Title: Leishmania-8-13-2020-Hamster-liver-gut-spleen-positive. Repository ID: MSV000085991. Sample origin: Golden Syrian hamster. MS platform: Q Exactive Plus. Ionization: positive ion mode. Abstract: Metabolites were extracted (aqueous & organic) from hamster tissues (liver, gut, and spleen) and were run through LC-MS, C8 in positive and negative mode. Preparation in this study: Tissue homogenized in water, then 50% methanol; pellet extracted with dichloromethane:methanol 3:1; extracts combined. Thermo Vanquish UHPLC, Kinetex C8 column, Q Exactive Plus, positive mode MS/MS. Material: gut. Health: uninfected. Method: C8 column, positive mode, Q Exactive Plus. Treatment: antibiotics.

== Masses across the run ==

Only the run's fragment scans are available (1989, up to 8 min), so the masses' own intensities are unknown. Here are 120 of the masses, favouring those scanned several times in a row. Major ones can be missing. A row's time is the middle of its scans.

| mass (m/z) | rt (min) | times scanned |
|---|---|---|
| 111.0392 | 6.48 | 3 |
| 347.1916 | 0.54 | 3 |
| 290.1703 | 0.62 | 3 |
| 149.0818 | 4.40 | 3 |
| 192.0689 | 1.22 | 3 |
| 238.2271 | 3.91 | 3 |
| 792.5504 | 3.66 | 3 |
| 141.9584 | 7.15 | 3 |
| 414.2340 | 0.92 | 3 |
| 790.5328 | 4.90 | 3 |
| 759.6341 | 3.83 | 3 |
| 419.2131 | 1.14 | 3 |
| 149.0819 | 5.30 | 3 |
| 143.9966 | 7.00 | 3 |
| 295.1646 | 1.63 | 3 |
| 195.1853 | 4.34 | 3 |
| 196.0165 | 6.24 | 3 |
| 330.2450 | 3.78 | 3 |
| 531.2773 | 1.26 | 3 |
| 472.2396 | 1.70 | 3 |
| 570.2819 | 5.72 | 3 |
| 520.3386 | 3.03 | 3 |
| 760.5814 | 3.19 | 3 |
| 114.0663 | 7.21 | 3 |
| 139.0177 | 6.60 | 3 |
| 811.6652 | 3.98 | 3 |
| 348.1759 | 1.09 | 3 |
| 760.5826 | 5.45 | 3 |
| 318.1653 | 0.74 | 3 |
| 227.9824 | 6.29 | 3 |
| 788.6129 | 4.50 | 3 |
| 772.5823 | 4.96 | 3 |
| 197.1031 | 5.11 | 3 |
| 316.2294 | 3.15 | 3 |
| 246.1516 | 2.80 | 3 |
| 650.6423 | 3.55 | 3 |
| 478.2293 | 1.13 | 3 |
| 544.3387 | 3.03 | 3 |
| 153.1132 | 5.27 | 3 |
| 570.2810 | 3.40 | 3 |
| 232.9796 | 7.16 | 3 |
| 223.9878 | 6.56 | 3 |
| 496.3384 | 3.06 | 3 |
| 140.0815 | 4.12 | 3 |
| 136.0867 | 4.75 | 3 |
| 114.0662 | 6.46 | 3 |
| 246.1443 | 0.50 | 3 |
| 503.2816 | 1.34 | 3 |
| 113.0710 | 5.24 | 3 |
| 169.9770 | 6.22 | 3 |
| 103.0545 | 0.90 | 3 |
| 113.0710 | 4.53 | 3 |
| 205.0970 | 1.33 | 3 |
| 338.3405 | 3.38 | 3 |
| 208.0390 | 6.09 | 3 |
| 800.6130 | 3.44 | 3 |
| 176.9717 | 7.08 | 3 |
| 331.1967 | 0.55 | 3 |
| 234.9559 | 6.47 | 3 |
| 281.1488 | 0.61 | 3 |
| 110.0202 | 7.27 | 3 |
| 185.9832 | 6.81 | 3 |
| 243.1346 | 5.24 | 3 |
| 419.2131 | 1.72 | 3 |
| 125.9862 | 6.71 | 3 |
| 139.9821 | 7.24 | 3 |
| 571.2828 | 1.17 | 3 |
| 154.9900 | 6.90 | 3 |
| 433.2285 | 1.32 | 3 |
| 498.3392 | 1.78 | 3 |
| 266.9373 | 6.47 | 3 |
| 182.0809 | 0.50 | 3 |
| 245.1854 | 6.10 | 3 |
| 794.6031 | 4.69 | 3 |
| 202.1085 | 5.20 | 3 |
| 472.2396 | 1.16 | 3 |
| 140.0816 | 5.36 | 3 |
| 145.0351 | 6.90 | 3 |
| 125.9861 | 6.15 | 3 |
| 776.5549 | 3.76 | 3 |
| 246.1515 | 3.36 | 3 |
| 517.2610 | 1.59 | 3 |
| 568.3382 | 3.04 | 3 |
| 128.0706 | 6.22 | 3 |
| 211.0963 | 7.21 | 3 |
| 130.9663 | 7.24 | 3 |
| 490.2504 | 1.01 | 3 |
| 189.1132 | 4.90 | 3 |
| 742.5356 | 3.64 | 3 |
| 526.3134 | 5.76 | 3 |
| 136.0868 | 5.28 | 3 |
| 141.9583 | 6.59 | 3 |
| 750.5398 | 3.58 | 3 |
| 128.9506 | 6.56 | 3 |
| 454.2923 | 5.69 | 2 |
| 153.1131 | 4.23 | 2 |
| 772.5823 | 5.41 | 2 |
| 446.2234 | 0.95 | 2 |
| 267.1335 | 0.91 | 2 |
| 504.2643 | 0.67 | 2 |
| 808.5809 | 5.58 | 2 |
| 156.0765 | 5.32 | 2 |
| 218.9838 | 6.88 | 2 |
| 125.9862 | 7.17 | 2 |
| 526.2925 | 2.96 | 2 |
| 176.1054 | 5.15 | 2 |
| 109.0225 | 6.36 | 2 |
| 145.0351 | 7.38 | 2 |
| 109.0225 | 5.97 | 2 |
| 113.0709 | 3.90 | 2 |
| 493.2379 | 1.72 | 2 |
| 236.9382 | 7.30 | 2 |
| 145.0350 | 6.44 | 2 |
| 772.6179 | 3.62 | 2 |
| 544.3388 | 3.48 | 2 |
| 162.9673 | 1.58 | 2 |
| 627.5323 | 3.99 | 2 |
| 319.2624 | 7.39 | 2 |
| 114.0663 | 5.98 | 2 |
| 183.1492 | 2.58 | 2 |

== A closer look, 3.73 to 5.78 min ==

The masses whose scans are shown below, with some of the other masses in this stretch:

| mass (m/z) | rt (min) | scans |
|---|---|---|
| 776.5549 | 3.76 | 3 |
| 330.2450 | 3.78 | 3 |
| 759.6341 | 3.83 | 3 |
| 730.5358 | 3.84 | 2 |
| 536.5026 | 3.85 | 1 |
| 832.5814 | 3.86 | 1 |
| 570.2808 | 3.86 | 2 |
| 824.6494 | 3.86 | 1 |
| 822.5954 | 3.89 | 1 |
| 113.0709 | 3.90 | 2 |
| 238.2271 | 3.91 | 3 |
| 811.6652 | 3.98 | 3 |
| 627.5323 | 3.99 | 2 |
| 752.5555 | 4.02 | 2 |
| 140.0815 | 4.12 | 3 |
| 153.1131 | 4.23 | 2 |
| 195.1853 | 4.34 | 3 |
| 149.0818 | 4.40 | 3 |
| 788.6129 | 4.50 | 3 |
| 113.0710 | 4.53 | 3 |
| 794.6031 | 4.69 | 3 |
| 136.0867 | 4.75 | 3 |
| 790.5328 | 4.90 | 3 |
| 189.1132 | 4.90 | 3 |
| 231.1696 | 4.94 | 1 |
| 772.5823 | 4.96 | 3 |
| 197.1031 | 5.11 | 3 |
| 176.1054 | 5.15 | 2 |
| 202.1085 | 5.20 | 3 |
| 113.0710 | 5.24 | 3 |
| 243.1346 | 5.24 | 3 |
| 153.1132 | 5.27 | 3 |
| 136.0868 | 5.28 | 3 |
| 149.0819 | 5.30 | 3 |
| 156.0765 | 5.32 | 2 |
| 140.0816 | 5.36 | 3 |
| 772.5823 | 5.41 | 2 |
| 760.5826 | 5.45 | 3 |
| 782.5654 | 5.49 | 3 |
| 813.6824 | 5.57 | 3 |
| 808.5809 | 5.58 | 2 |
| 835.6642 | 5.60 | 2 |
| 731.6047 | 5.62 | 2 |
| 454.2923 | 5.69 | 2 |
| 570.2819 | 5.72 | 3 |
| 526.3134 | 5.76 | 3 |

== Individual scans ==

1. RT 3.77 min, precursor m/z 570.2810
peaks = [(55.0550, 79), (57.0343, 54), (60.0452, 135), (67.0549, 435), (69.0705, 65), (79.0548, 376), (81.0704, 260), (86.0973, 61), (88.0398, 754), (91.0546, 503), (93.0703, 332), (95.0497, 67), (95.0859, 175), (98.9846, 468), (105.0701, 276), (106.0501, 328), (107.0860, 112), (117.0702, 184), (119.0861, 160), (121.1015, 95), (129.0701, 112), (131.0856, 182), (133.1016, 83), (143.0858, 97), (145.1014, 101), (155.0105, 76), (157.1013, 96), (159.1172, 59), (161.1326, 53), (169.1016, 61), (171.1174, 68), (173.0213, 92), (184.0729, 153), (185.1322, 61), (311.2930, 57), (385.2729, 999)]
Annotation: Assigned product ions: 117.0702 C9H9+, 106.0501 C3H8NO3+, 105.0701 C8H9+, 98.9846 H4O4P+, 93.0703 C7H9+, 91.0546 C7H7+. Tentative: LPS 22:6 (C28H44NO9P, [M+H]+).

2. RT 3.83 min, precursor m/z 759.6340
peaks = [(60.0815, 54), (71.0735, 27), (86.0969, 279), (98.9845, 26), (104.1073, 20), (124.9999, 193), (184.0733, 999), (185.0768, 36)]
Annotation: Assigned ions: 184.0733 C5H15NO4P+, 124.9999 C2H6O4P+, 86.0969 C5H12N+, 60.0815 C3H10N+. Fragments are those of a sphingomyelin. Mass fits SM 38:1;O2, C43H87N2O6P, as [M+H]+.

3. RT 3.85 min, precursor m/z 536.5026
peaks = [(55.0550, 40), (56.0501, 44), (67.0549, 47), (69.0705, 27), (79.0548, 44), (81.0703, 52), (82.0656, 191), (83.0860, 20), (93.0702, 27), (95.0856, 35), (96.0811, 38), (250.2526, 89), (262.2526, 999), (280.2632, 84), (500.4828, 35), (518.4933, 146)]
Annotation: Fragment formulas: 518.4933 C34H64NO2+, 262.2526 C18H32N+, 82.0656 C5H8N+. Ion C34H66NO3+, likely [M+H]+ of C34H65NO3; structure open. Estimated probability 0.99. Class: Sphingolipids.

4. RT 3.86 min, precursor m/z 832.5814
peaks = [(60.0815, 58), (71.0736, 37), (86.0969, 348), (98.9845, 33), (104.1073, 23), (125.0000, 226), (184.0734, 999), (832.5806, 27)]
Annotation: Assigned ions: 184.0734 C5H15NO4P+, 86.0969 C5H12N+. phosphatidylcholine; PC 40:7; C48H82NO8P; [M+H]+.

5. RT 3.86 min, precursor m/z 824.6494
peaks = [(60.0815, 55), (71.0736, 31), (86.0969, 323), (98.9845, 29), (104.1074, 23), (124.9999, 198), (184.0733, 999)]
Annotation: Assigned ions: 184.0733 C5H15NO4P+, 86.0969 C5H12N+. ether phosphatidylcholine; PC O-40:4; C48H90NO7P; [M+H]+.

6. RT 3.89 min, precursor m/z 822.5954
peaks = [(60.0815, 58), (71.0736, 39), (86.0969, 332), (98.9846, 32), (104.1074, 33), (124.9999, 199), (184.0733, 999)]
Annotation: Assigned product ions: 184.0733 C5H15NO4P+, 86.0969 C5H12N+. The ion is C47H85NO8P+. Estimated probability 0.99.

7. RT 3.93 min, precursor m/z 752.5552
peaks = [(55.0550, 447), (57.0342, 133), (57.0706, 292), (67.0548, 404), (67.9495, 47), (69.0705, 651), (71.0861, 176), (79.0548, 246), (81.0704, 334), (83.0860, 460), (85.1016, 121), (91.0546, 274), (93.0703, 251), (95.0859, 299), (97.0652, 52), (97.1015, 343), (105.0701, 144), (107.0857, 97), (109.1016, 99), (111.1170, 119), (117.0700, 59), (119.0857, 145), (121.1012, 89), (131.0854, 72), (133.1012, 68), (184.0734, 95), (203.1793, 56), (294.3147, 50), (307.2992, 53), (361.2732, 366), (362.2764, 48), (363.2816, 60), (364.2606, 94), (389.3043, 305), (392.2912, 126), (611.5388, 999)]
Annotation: Mass differences fit C2H8NO4P to 611.5388. Fragments: 611.5388 C41H71O3+, 83.0860 C6H11+, 69.0705 C5H9+. Best ion formula, uncertain: C43H79NO7P+. Estimated probability 0.77.

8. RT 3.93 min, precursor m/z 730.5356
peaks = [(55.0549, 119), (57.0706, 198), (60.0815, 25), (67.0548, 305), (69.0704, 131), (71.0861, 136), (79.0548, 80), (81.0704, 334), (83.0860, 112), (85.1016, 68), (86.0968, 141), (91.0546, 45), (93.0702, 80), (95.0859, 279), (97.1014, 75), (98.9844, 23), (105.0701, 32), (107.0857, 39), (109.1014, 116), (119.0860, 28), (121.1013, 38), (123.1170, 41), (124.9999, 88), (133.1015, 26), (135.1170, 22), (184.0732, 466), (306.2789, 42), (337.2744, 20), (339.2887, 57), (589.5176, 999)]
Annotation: Fragment formulas: 589.5176 C38H69O4+, 184.0732 C5H15NO4P+. The ion is C40H77NO8P+. Estimated probability 1.00.

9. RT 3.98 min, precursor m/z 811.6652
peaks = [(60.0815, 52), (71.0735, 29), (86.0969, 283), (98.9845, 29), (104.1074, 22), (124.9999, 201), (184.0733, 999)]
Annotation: Assigned product ions: 184.0733 C5H15NO4P+, 124.9999 C2H6O4P+, 86.0969 C5H12N+, 60.0815 C3H10N+. Fragments are those of a sphingomyelin. Mass fits SM 42:3;O2, C47H91N2O6P, as [M+H]+.

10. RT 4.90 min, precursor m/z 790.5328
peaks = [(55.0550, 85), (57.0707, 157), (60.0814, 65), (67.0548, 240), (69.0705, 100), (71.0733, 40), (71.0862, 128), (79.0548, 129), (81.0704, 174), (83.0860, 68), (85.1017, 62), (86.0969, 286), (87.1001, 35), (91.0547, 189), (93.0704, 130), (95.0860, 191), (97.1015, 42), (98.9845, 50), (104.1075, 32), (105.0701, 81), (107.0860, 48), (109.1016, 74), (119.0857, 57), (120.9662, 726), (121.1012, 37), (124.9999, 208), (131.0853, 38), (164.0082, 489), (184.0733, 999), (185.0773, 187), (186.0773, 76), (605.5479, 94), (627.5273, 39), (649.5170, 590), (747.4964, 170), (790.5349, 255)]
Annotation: Mass differences fit C2H8NO4P to 649.5170. Fragments: 164.0082 C2H8NNaO4P+, 86.0969 C5H12N+. Best ion formula, uncertain: C43H78NNaO8P+. Estimated probability 0.58.

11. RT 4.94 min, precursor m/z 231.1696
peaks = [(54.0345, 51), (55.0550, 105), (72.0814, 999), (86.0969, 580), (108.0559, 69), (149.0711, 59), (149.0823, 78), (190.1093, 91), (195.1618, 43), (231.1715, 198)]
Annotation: Fragments: 86.0969 C5H12N+, 72.0814 C4H10N+, 55.0550 C4H7+, 54.0345 C3H4N+. Tentatively ValylIsoleucine, CCC(C)C(NC(=O)C(N)C(C)C)C(=O)O or a related isomer (C11H22N2O3, [M+H]+). Estimated probability 0.53.

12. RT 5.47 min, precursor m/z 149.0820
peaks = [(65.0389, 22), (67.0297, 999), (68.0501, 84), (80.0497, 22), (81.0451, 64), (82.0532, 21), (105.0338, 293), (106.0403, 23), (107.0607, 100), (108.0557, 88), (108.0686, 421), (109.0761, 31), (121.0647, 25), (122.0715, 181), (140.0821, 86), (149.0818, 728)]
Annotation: Mass differences fit HCN to 122.0715. Fragment formulas: 122.0715 C6H8N3+, 108.0557 C5H6N3+, 107.0607 C6H7N2+, 67.0297 C3H3N2+. Ion C7H9N4+, likely [M+H]+ of C7H8N4; structure open. Estimated probability 0.80.
Structure candidates for C7H8N4 [M+H]+, most likely first:
  (4,6-Dimethylpyrimidin-2-yl)cyanamide, Cc1cc(C)nc(NC#N)n1, p=0.17
  (2,6-dimethylpyrimidin-4-yl)cyanamide, Cc1cc(NC#N)nc(C)n1, p=0.10
  5,7-dimethyl-[1,2,4]triazolo[1,5-a]pyrimidine, Cc1cc(C)n2ncnc2n1, p=0.06
  other, p=0.67

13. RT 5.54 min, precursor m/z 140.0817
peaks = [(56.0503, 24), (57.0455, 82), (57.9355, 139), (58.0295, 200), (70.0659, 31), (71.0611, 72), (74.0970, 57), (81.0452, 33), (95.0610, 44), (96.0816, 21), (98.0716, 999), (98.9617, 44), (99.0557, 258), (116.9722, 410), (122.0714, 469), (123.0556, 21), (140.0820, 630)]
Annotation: Mass differences fit H2O to 122.0714, C2H2O to 98.0716. Assigned product ions: 122.0714 C6H8N3+, 99.0557 C4H7N2O+, 98.0716 C4H8N3+, 58.0295 C2H4NO+. Ion C6H10N3O+, likely [M+H]+ of C6H9N3O; structure open. Estimated probability 0.84.

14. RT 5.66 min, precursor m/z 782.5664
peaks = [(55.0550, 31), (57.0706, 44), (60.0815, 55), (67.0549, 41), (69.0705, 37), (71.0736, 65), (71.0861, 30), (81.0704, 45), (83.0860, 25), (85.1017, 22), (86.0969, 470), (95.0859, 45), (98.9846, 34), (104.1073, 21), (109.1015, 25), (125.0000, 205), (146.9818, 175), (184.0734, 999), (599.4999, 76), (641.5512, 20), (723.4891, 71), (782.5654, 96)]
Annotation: Fragments: 146.9818 C2H5NaO4P+, 95.0859 C7H11+, 86.0969 C5H12N+, 60.0815 C3H10N+. The ion is C42H82NNaO8P+. Estimated probability 0.95. Class: Glycerophospholipids.

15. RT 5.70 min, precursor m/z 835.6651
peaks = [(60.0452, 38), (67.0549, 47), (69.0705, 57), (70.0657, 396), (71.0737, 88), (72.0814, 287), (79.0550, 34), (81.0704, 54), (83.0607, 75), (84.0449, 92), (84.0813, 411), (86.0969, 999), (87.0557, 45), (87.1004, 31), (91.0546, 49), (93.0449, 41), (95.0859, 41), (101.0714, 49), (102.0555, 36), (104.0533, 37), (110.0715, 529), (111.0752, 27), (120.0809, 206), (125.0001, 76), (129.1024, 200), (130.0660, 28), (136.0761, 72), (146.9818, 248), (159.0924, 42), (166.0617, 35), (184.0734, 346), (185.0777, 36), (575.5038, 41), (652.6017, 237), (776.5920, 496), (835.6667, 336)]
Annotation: Ion C47H93N2NaO6P+, likely [M+Na]+ of C47H93N2O6P; structure open. Estimated probability 0.84. Class: Sphingolipids. This scan alone may not settle the call.

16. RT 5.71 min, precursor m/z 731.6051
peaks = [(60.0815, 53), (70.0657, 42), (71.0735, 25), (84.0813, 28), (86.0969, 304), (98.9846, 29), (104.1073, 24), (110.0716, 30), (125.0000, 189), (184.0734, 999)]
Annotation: Peaks explained: 184.0734 C5H15NO4P+, 125.0000 C2H6O4P+, 86.0969 C5H12N+. [M+H]+ of SM 36:1;O2, C41H83N2O6P (rule-based lipid annotation). Only the total of carbons and double bonds is known.

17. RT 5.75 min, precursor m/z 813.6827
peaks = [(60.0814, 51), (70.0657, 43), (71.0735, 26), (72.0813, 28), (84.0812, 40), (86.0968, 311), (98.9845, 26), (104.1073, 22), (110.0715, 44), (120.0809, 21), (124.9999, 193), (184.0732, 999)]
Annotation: Level 3: SM 42:2;O2 | C47H93N2O6P | [M+H]+. Sum composition; the individual chains are not resolved.

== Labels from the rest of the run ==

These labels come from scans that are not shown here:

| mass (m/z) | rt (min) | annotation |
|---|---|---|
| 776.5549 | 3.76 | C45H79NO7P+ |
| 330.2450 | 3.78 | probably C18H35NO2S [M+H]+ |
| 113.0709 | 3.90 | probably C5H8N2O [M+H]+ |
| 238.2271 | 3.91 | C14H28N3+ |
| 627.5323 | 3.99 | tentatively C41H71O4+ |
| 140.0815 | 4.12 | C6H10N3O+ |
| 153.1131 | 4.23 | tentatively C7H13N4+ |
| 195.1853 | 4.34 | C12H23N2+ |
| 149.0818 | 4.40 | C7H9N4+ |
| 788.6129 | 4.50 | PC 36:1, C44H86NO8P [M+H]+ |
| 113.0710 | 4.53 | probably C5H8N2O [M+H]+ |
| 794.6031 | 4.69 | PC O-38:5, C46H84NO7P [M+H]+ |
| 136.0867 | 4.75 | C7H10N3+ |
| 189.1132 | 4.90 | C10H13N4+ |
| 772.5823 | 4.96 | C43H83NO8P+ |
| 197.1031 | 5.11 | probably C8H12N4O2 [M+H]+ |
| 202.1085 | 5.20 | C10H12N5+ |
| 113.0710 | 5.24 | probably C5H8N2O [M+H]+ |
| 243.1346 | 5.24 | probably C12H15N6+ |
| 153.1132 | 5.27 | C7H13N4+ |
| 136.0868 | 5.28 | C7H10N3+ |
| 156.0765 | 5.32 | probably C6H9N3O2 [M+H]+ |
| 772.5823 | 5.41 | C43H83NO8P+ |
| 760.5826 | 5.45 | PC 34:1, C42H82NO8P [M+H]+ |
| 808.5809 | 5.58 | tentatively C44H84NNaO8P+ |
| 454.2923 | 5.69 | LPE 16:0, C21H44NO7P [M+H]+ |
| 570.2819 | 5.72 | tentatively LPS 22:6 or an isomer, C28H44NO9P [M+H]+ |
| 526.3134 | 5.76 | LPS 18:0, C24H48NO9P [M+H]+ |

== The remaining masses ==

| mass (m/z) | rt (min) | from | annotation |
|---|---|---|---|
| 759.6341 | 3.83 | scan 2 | SM 38:1;O2, C43H87N2O6P [M+H]+ |
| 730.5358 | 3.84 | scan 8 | C40H77NO8P+ |
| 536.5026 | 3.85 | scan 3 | probably C34H65NO3 [M+H]+ |
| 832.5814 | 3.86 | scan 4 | PC 40:7, C48H82NO8P [M+H]+ |
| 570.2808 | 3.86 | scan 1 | tentatively LPS 22:6 or an isomer, C28H44NO9P [M+H]+ |
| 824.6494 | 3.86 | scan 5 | PC O-40:4, C48H90NO7P [M+H]+ |
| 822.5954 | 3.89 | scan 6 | C47H85NO8P+ |
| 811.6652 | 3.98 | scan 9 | SM 42:3;O2, C47H91N2O6P [M+H]+ |
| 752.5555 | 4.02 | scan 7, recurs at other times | tentatively C43H79NO7P+ (perhaps background, or a peak's tail) |
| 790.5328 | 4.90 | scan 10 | tentatively C43H78NNaO8P+ |
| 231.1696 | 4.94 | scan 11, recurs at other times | tentatively ValylIsoleucine or an isomer, C11H22N2O3 [M+H]+ (perhaps background, or a peak's tail) |
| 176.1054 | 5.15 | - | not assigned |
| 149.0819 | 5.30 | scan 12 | probably C7H8N4 [M+H]+ |
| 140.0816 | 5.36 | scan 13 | probably C6H9N3O [M+H]+ |
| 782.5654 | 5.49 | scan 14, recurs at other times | C42H82NNaO8P+ (perhaps background, or a peak's tail) |
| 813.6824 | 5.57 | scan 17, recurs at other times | SM 42:2;O2, C47H93N2O6P [M+H]+ (perhaps background, or a peak's tail) |
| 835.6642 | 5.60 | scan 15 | probably C47H93N2O6P [M+Na]+ |
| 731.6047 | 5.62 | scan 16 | SM 36:1;O2, C41H83N2O6P [M+H]+ |